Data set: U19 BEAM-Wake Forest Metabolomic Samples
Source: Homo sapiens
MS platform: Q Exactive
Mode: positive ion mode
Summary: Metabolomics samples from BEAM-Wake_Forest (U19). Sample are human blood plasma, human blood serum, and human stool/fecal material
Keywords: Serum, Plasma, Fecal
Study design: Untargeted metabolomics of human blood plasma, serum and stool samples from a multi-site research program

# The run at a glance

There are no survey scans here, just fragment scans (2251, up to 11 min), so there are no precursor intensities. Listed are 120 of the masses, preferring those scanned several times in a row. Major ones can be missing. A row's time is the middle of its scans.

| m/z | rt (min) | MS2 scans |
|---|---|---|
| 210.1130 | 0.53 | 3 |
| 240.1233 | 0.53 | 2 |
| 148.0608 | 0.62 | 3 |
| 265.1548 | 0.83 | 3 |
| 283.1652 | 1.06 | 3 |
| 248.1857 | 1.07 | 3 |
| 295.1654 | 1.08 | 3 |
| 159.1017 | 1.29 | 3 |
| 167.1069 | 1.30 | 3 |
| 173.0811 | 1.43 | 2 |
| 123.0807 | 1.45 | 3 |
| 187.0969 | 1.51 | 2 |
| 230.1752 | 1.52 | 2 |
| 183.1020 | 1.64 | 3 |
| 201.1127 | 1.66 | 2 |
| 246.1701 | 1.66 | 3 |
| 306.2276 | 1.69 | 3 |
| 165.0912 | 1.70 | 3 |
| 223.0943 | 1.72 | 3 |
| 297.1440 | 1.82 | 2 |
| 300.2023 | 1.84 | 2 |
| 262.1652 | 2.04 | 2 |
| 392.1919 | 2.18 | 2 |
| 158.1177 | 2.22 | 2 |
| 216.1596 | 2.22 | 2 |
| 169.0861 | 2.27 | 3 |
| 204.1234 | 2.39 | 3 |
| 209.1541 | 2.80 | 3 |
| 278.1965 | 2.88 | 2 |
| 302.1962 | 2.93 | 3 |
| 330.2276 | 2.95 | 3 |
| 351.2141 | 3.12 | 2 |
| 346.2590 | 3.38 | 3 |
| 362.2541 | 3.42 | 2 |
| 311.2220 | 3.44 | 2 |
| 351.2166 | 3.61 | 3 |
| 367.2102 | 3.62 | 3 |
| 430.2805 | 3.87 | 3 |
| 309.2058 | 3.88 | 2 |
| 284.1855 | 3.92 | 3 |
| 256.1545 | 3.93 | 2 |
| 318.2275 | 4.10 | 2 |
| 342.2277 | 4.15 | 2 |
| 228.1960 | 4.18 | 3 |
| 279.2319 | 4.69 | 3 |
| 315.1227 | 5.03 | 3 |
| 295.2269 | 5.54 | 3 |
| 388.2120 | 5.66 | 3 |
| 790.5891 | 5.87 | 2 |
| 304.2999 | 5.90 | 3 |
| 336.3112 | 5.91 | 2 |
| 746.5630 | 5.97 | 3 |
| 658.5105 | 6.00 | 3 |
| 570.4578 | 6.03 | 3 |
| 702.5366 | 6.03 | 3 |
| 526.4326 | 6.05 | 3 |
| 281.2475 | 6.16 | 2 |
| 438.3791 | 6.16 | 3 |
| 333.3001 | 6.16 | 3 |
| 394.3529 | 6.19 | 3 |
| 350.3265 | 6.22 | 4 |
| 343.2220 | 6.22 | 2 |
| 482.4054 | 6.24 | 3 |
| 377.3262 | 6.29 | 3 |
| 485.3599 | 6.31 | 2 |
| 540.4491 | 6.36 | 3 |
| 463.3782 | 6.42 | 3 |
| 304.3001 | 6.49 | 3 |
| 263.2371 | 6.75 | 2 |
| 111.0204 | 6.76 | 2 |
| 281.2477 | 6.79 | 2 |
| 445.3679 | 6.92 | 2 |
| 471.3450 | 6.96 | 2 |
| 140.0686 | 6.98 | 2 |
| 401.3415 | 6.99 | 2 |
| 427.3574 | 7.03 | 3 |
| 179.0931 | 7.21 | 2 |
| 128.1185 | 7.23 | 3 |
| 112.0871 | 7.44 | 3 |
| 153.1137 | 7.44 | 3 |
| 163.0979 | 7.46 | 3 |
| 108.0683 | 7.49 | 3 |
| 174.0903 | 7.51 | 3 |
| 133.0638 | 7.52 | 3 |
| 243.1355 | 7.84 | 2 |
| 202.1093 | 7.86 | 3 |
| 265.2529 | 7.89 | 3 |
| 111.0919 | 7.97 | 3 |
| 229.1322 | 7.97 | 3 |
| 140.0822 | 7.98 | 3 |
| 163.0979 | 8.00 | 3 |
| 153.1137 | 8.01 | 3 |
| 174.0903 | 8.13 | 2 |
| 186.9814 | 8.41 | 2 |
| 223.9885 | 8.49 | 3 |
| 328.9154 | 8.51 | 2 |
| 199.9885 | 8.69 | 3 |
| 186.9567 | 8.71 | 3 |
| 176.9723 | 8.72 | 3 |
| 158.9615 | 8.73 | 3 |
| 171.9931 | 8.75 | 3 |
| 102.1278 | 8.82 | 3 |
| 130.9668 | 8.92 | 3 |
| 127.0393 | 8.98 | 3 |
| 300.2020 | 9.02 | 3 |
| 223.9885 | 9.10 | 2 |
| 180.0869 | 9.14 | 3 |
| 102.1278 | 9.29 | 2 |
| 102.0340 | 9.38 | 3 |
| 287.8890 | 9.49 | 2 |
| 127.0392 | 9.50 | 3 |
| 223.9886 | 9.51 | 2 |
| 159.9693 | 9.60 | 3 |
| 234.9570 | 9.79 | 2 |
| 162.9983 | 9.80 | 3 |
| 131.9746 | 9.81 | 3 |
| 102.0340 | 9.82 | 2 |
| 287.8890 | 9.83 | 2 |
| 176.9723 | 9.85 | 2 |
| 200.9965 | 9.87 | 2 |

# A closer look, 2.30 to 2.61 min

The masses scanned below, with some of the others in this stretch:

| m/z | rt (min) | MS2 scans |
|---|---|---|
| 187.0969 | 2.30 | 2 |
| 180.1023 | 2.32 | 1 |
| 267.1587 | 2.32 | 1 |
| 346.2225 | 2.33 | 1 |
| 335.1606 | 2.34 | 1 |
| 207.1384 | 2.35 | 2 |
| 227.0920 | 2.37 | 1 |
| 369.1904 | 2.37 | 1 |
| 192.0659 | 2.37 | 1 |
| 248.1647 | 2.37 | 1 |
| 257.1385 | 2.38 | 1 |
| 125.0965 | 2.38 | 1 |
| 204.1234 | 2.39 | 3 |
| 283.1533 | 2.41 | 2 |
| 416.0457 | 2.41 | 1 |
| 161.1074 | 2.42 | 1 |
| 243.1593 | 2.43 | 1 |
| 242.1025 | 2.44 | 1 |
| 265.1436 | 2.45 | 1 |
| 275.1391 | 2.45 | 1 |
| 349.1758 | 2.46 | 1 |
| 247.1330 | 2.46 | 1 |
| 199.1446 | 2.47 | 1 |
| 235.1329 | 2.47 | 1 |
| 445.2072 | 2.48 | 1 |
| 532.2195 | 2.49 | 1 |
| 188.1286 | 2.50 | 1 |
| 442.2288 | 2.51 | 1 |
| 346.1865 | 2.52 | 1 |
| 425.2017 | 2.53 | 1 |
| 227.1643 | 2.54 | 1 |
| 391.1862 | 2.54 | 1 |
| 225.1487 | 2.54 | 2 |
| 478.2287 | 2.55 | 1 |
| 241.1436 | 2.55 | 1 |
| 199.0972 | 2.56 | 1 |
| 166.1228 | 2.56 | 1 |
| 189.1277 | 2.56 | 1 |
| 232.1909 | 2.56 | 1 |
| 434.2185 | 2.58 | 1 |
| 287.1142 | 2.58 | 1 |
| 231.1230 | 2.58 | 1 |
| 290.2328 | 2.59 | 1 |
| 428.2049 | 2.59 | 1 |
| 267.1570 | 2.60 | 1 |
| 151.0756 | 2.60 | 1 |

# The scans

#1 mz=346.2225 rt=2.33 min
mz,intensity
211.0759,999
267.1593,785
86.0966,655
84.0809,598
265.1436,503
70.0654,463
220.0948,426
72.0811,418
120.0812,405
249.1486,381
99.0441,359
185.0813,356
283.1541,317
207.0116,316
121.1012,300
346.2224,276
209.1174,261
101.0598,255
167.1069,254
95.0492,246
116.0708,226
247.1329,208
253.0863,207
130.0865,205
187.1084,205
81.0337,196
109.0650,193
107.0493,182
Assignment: Tentative composition C17H32NO6+. A better scan would help confirm this. Confidence 0.70.
Assigned peaks: 81.0337: C5H5O+; 95.0492: C6H7O+; 99.0441: C5H7O2+; 101.0598: C5H9O2+; 107.0493: C7H7O+; 109.0650: C7H9O+; 121.1012: C9H13+; 167.1069: C10H15O2+; 185.0813: C9H13O4+; 247.1329: C15H19O3+; 249.1486: C15H21O3+; 265.1436: C15H21O4+; 267.1593: C15H23O4+; 283.1541: C15H23O5+; 346.2224: C17H32NO6+ precursor

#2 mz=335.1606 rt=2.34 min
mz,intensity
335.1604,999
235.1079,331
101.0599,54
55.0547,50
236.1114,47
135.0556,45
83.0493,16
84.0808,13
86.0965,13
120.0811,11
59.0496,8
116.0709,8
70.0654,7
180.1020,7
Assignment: Tentative composition C17H23N2O5+. This ion alone may not settle the call. Confidence 0.73.
Assigned peaks: 55.0547: C4H7+; 83.0493: C5H7O+; 101.0599: C5H9O2+; 135.0556: C7H7N2O+; 235.1079: C12H15N2O3+; 335.1604: C17H23N2O5+ precursor

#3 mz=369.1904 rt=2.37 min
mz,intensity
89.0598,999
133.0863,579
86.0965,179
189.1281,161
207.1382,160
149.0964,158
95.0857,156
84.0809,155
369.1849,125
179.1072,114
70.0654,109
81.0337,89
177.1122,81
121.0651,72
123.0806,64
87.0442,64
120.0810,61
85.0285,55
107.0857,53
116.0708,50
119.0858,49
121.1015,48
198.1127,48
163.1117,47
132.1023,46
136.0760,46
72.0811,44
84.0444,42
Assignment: Mass differences fit C6H10O5 to 207.1382, C6H12O6 to 189.1281. By mass alone: 149.0964 C10H13O+, 133.0863 C6H13O3+, 123.0806 C8H11O+, 121.0651 C8H9O+, 120.0810 C8H10N+, 107.0857 C8H11+, 95.0857 C7H11+, 89.0598 C4H9O2+, 87.0442 C4H7O2+, 86.0965 C5H12N+, 85.0285 C4H5O2+, 84.0809 C5H10N+, 81.0337 C5H5O+, 70.0654 C4H8N+. No formula scored well. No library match.

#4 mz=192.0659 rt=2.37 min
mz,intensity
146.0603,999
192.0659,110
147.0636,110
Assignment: [M+H]+ of C10H9NO3; best candidate, uncertain: 5-hydroxyindole-3-acetic acid, O=C(O)Cc1c[nH]c2ccc(O)cc12. Confidence 0.56. Class: Indoles and derivatives.
Possible structures for C10H9NO3 [M+H]+ (probability): 5-hydroxyindole-3-acetic acid, O=C(O)Cc1c[nH]c2ccc(O)cc12 56%; (2-oxo-2,3-dihydro-1H-indol-3-yl)acetic acid, O=C(O)CC1C(O)=Nc2ccccc21 7%; not listed 37%
Assigned peaks: 146.0603: C9H8NO+; 192.0659: C10H10NO3+ precursor

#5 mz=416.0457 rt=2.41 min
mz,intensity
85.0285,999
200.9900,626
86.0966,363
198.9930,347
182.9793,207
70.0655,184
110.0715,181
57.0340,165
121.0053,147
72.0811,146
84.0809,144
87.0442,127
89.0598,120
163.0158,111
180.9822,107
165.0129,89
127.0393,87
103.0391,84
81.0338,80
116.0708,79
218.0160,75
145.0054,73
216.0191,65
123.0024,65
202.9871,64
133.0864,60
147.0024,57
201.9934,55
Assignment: By mass alone: 133.0864 C6H13O3+, 127.0393 C6H7O3+, 116.0708 C5H10NO2+, 110.0715 C5H8N3+, 103.0391 C4H7O3+, 89.0598 C4H9O2+, 87.0442 C4H7O2+, 86.0966 C5H12N+, 85.0285 C4H5O2+, 84.0809 C5H10N+, 81.0338 C5H5O+, 72.0811 C4H10N+, 70.0655 C4H8N+, 57.0340 C3H5O+. No formula scored well. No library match.

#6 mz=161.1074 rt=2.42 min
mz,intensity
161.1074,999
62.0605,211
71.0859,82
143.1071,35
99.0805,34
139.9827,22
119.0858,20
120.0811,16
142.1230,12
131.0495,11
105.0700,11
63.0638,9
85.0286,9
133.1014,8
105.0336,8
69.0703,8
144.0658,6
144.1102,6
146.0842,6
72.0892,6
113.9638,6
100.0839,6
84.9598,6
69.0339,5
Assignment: Tentative composition C10H13N2+. This ion alone may not settle the call.

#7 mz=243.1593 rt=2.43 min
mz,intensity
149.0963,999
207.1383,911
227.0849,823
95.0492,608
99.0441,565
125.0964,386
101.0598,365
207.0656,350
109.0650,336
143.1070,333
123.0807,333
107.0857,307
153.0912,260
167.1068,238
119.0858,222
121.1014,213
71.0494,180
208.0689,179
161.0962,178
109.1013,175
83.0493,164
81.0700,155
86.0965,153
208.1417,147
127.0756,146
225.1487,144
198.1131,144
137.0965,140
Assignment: Mass differences fit H2O to 225.1487, 2 H2O to 207.1383. By mass alone: 143.1070 C8H15O2+, 137.0965 C9H13O+, 127.0756 C7H11O2+, 125.0964 C8H13O+, 123.0807 C8H11O+, 121.1014 C9H13+, 109.1013 C8H13+, 109.0650 C7H9O+, 107.0857 C8H11+, 101.0598 C5H9O2+, 99.0441 C5H7O2+, 95.0492 C6H7O+, 86.0965 C5H12N+, 83.0493 C5H7O+, 81.0700 C6H9+, 71.0494 C4H7O+. No formula scored well. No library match.

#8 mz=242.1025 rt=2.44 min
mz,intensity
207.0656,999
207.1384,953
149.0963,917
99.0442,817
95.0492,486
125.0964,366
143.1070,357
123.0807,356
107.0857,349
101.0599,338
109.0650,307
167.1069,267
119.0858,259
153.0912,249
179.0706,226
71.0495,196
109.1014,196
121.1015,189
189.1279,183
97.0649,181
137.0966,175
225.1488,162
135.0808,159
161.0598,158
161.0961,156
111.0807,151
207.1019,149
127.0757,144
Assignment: Likely formula C11H12O5 ([M+NH4]+, ion C11H16NO5+). Confidence 0.78.
Assigned peaks: 71.0495: C4H7O+; 95.0492: C6H7O+; 97.0649: C6H9O+; 99.0442: C5H7O2+; 101.0599: C5H9O2+; 107.0857: C8H11+; 109.0650: C7H9O+; 109.1014: C8H13+; 111.0807: C7H11O+; 119.0858: C9H11+; 121.1015: C9H13+; 123.0807: C8H11O+; 125.0964: C8H13O+; 127.0757: C7H11O2+; 135.0808: C9H11O+; 137.0966: C9H13O+; 143.1070: C8H15O2+; 149.0963: C10H13O+; 153.0912: C9H13O2+; 161.0598: C10H9O2+; 167.1069: C10H15O2+; 179.0706: C10H11O3+; 207.0656: C11H11O4+

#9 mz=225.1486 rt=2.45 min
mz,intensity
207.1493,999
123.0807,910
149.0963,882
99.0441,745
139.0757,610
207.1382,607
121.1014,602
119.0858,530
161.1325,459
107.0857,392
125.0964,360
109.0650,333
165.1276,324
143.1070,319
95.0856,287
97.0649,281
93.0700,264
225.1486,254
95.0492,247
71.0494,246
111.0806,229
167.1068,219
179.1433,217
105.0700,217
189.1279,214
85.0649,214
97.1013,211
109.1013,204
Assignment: Likely formula C13H20O3 ([M+H]+, ion C13H21O3+). Confidence 0.83.
Assigned peaks: 71.0494: C4H7O+; 85.0649: C5H9O+; 93.0700: C7H9+; 95.0492: C6H7O+; 95.0856: C7H11+; 97.0649: C6H9O+; 97.1013: C7H13+; 99.0441: C5H7O2+; 105.0700: C8H9+; 107.0857: C8H11+; 109.0650: C7H9O+; 109.1013: C8H13+; 111.0806: C7H11O+; 119.0858: C9H11+; 121.1014: C9H13+; 123.0807: C8H11O+; 125.0964: C8H13O+; 139.0757: C8H11O2+; 143.1070: C8H15O2+; 149.0963: C10H13O+; 161.1325: C12H17+; 165.1276: C11H17O+; 167.1068: C10H15O2+; 179.1433: C12H19O+; 189.1279: C13H17O+; 207.1382: C13H19O2+; 225.1486: C13H21O3+ precursor

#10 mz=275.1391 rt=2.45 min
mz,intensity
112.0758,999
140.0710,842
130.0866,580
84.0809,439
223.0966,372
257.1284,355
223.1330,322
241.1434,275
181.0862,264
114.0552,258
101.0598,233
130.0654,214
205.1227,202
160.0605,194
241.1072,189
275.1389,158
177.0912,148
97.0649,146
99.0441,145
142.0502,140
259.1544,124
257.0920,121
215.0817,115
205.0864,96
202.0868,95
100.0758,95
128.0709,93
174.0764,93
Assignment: Likely formula C15H18N2O3 ([M+H]+, ion C15H19N2O3+). A better scan would help confirm this. Confidence 0.78.
Assigned peaks: 84.0809: C5H10N+; 97.0649: C6H9O+; 99.0441: C5H7O2+; 100.0758: C5H10NO+; 101.0598: C5H9O2+; 112.0758: C6H10NO+; 114.0552: C5H8NO2+; 128.0709: C6H10NO2+; 130.0654: C9H8N+; 130.0866: C6H12NO2+; 140.0710: C7H10NO2+; 142.0502: C6H8NO3+; 177.0912: C11H13O2+; 181.0862: C10H13O3+; 202.0868: C12H12NO2+; 205.0864: C12H13O3+; 205.1227: C13H17O2+; 215.0817: C12H11N2O2+; 257.1284: C15H17N2O2+; 275.1389: C15H19N2O3+ precursor

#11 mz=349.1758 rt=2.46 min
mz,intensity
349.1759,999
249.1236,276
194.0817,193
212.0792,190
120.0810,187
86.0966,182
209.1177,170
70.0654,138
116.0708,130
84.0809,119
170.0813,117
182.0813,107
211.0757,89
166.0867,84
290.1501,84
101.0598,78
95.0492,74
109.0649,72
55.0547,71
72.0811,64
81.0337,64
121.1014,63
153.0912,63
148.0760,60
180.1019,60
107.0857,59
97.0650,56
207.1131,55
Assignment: Likely formula C18H24N2O5 ([M+H]+, ion C18H25N2O5+). A better scan would help confirm this. Confidence 0.75.
Assigned peaks: 55.0547: C4H7+; 70.0654: C4H8N+; 72.0811: C4H10N+; 81.0337: C5H5O+; 84.0809: C5H10N+; 86.0966: C5H12N+; 95.0492: C6H7O+; 97.0650: C6H9O+; 101.0598: C5H9O2+; 107.0857: C8H11+; 109.0649: C7H9O+; 116.0708: C5H10NO2+; 120.0810: C8H10N+; 121.1014: C9H13+; 148.0760: C9H10NO+; 153.0912: C9H13O2+; 166.0867: C9H12NO2+; 170.0813: C8H12NO3+; 180.1019: C10H14NO2+; 182.0813: C9H12NO3+; 194.0817: C10H12NO3+; 207.1131: C11H15N2O2+; 209.1177: C12H17O3+; 212.0792: C9H12N2O4+•; 249.1236: C13H17N2O3+; 349.1759: C18H25N2O5+ precursor

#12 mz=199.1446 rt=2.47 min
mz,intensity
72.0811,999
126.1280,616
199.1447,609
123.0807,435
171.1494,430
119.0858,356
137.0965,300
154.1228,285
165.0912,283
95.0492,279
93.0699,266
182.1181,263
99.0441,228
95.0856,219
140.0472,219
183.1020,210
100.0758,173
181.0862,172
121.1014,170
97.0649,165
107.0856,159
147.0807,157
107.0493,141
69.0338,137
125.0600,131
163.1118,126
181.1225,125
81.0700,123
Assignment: Tentative composition C10H19N2O2+. A better scan would help confirm this. Confidence 0.79.
Assigned peaks: 69.0338: C4H5O+; 72.0811: C4H10N+; 81.0700: C6H9+; 93.0699: C7H9+; 95.0492: C6H7O+; 95.0856: C7H11+; 97.0649: C6H9O+; 99.0441: C5H7O2+; 100.0758: C5H10NO+; 107.0493: C7H7O+; 107.0856: C8H11+; 119.0858: C9H11+; 121.1014: C9H13+; 123.0807: C8H11O+; 125.0600: C7H9O2+; 126.1280: C8H16N+; 137.0965: C9H13O+; 154.1228: C9H16NO+; 171.1494: C9H19N2O+; 182.1181: C10H16NO2+; 199.1447: C10H19N2O2+ precursor

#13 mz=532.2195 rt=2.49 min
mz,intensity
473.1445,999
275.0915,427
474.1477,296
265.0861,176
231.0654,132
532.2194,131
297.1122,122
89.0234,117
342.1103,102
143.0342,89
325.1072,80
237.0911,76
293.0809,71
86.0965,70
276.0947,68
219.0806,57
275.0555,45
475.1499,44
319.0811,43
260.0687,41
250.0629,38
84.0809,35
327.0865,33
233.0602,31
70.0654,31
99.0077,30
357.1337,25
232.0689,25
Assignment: By mass alone: 143.0342 C6H7O4+, 89.0234 C3H5O3+, 86.0965 C5H12N+. Ranked ion formulas (unconfirmed): C27H34NO10+, score 0.17. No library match.

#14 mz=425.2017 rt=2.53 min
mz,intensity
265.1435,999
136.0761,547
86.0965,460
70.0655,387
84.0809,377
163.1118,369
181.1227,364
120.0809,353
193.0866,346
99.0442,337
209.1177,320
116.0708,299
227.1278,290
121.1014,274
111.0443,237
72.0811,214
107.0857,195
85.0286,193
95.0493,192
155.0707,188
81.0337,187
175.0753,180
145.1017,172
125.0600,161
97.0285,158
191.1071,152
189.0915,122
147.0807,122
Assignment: By mass alone: 163.1118 C11H15O+, 155.0707 C8H11O3+, 145.1017 C11H13+, 136.0761 C8H10NO+, 125.0600 C7H9O2+, 121.1014 C9H13+, 120.0809 C8H10N+, 116.0708 C5H10NO2+, 111.0443 C6H7O2+, 107.0857 C8H11+, 99.0442 C5H7O2+, 97.0285 C5H5O2+, 95.0493 C6H7O+, 86.0965 C5H12N+, 85.0286 C4H5O2+, 84.0809 C5H10N+, 81.0337 C5H5O+, 72.0811 C4H10N+, 70.0655 C4H8N+. No formula scored well. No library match.

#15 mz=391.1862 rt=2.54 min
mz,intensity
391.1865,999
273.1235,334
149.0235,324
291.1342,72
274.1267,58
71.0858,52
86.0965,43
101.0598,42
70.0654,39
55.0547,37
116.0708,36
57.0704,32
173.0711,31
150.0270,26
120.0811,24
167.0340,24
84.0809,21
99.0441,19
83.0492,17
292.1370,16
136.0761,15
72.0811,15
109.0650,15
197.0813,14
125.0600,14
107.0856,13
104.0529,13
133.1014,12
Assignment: By mass alone: 120.0811 C8H10N+, 116.0708 C5H10NO2+, 101.0598 C5H9O2+, 99.0441 C5H7O2+, 86.0965 C5H12N+, 84.0809 C5H10N+, 83.0492 C5H7O+, 71.0858 C5H11+, 70.0654 C4H8N+, 57.0704 C4H9+, 55.0547 C4H7+. Ranked ion formulas (unconfirmed): C20H27N2O6+, score 0.30. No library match.

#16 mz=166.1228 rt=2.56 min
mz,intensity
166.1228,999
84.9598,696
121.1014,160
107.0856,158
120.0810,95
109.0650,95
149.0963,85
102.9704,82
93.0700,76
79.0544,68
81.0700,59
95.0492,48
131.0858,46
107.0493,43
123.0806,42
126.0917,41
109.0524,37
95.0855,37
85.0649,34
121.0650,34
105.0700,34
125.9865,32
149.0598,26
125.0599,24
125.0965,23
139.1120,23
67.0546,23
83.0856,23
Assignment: The ion is C10H16NO+.

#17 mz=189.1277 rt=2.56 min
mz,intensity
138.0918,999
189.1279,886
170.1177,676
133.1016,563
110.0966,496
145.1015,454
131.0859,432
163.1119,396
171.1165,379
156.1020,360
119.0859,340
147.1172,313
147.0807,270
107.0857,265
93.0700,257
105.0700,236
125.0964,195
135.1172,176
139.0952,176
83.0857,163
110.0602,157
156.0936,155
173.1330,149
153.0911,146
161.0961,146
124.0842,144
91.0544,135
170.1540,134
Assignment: Elutes with scan 9, and together they fit one molecule, C13H20O3, as [M+H]+ there and [M+H-2H2O]+ here. So this ion is probably C13H17O+.
Assigned peaks: 83.0857: C6H11+; 91.0544: C7H7+; 93.0700: C7H9+; 105.0700: C8H9+; 107.0857: C8H11+; 119.0859: C9H11+; 125.0964: C8H13O+; 131.0859: C10H11+; 133.1016: C10H13+; 135.1172: C10H15+; 145.1015: C11H13+; 147.0807: C10H11O+; 147.1172: C11H15+; 156.0936: C12H12+•; 161.0961: C11H13O+; 163.1119: C11H15O+; 171.1165: C13H15+; 189.1279: C13H17O+ precursor

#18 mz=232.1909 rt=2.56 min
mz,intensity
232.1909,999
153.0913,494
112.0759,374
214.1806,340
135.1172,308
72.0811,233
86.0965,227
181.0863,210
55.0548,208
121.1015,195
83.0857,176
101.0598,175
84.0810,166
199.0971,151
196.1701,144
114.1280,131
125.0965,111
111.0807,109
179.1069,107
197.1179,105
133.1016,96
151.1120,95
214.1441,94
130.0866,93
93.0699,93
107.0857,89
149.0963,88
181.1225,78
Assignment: Likely formula C12H25NO3 ([M+H]+, ion C12H26NO3+). Confidence 0.91.
Assigned peaks: 55.0548: C4H7+; 72.0811: C4H10N+; 83.0857: C6H11+; 84.0810: C5H10N+; 86.0965: C5H12N+; 93.0699: C7H9+; 101.0598: C5H9O2+; 107.0857: C8H11+; 111.0807: C7H11O+; 112.0759: C6H10NO+; 114.1280: C7H16N+; 121.1015: C9H13+; 125.0965: C8H13O+; 130.0866: C6H12NO2+; 133.1016: C10H13+; 135.1172: C10H15+; 151.1120: C10H15O+; 196.1701: C12H22NO+; 214.1806: C12H24NO2+; 232.1909: C12H26NO3+ precursor

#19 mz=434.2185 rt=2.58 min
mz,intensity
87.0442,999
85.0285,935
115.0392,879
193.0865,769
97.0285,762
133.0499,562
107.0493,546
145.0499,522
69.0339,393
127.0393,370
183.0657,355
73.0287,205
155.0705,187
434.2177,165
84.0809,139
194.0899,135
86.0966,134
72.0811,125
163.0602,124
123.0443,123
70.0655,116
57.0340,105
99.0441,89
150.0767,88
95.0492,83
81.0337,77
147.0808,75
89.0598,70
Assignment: Ranked ion formulas (unconfirmed): C23H32NO7+, score 0.56. Under C23H32NO7+: peaks explained: 193.0865 C11H13O3+, 183.0657 C9H11O4+, 163.0602 C6H11O5+, 155.0705 C8H11O3+, 150.0767 C5H12NO4+, 147.0808 C10H11O+, 145.0499 C6H9O4+, 133.0499 C5H9O4+, 127.0393 C6H7O3+, 123.0443 C7H7O2+, 115.0392 C5H7O3+, 107.0493 C7H7O+, 99.0441 C5H7O2+, 97.0285 C5H5O2+, 95.0492 C6H7O+, 89.0598 C4H9O2+, 87.0442 C4H7O2+, 85.0285 C4H5O2+, 81.0337 C5H5O+, 73.0287 C3H5O2+, 69.0339 C4H5O+, 57.0340 C3H5O+. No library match.

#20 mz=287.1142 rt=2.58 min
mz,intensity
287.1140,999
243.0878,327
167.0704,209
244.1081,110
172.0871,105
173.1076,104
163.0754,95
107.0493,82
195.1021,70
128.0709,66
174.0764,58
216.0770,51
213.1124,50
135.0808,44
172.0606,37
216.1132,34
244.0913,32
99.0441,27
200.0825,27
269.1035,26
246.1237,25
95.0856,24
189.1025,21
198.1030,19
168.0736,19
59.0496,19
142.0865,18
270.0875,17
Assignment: [M+H]+ of C14H14N4O3; best candidate, uncertain: 10-(2-hydroxyethyl)-7,8-dimethylbenzo[g]pteridine-2,4-dione, Cc1cc2nc3c(=O)[nH]c(=O)nc-3n(CCO)c2cc1C. Confidence 0.55.
Possible structures for C14H14N4O3 [M+H]+ (probability): 10-(2-hydroxyethyl)-7,8-dimethylbenzo[g]pteridine-2,4-dione, Cc1cc2nc3c(=O)[nH]c(=O)nc-3n(CCO)c2cc1C 55%; Cc1cc2nc3nc(O)n(CCO)c(=O)c3nc2cc1C (in silico) 3%; not listed 42%
Assigned peaks: 59.0496: C3H7O+; 95.0856: C7H11+; 99.0441: C5H7O2+; 107.0493: C7H7O+; 128.0709: C6H10NO2+; 135.0808: C9H11O+; 163.0754: C10H11O2+; 167.0704: C9H11O3+; 172.0871: C10H10N3+; 173.1076: C11H13N2+; 189.1025: C11H13N2O+; 198.1030: C12H12N3+; 200.0825: C11H10N3O+; 216.0770: C11H10N3O2+; 216.1132: C12H14N3O+; 243.0878: C12H11N4O2+; 244.1081: C13H14N3O2+; 269.1035: C14H13N4O2+; 270.0875: C14H12N3O3+; 287.1140: C14H15N4O3+ precursor

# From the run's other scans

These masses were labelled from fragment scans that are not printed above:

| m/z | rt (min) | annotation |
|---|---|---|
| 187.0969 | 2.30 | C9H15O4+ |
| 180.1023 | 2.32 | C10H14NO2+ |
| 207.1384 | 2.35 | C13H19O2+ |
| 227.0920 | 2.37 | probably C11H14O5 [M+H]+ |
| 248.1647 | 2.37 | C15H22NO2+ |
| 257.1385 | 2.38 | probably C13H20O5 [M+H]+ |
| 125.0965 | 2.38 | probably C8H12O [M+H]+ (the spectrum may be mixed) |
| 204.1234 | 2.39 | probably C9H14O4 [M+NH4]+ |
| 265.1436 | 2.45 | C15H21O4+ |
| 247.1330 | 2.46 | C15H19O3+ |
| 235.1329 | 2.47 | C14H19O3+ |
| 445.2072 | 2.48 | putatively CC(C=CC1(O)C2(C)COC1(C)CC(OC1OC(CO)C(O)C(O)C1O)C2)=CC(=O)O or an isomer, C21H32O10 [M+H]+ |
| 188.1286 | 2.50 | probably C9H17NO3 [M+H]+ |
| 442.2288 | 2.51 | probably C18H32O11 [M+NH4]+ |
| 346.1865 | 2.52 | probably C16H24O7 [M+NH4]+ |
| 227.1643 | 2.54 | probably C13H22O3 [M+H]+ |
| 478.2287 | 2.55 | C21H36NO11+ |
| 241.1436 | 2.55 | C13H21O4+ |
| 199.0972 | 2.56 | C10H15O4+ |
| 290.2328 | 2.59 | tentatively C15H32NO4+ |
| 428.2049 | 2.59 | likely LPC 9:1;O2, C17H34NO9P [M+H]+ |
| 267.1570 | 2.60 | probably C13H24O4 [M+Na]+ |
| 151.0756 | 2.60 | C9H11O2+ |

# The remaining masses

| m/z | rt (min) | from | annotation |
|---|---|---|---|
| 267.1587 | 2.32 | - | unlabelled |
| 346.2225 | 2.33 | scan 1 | tentatively C17H32NO6+ |
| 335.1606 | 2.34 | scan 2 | tentatively C17H23N2O5+ |
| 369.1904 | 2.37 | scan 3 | unlabelled |
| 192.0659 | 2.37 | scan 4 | tentatively 5-hydroxyindole-3-acetic acid, C10H9NO3 [M+H]+ |
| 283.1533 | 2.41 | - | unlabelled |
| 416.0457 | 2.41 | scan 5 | unlabelled |
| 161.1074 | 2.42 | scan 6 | tentatively C10H13N2+ |
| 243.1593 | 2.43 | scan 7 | unlabelled |
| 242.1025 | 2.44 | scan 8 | probably C11H12O5 [M+NH4]+ |
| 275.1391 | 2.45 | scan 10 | probably C15H18N2O3 [M+H]+ |
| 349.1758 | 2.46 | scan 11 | probably C18H24N2O5 [M+H]+ |
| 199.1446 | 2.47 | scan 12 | tentatively C10H19N2O2+ |
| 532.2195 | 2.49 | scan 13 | unlabelled |
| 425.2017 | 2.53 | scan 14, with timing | probably [M+H]+ of the molecule that gives 442.2288 (C18H32O11) |
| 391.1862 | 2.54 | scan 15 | unlabelled |
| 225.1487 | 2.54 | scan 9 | probably C13H20O3 [M+H]+ |
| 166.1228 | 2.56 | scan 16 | probably C10H16NO+ |
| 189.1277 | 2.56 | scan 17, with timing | probably [M+H-2H2O]+ of the molecule that gives 225.1487 (C13H20O3) |
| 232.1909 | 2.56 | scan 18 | probably C12H25NO3 [M+H]+ |
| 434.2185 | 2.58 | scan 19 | unlabelled |
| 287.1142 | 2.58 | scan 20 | tentatively 10-(2-hydroxyethyl)-7,8-dimethylbenzo[g]pteridine-2,4-dione, C14H14N4O3 [M+H]+ |
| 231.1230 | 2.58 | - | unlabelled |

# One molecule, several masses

- At 2.51 min, 2 masses probably come from one molecule, C18H32O11: 442.2288 [M+NH4]+ and 425.2017 [M+H]+.
- At 2.54 min, 2 masses probably come from one molecule, C13H20O3: 225.1487 [M+H]+ and 189.1277 [M+H-2H2O]+.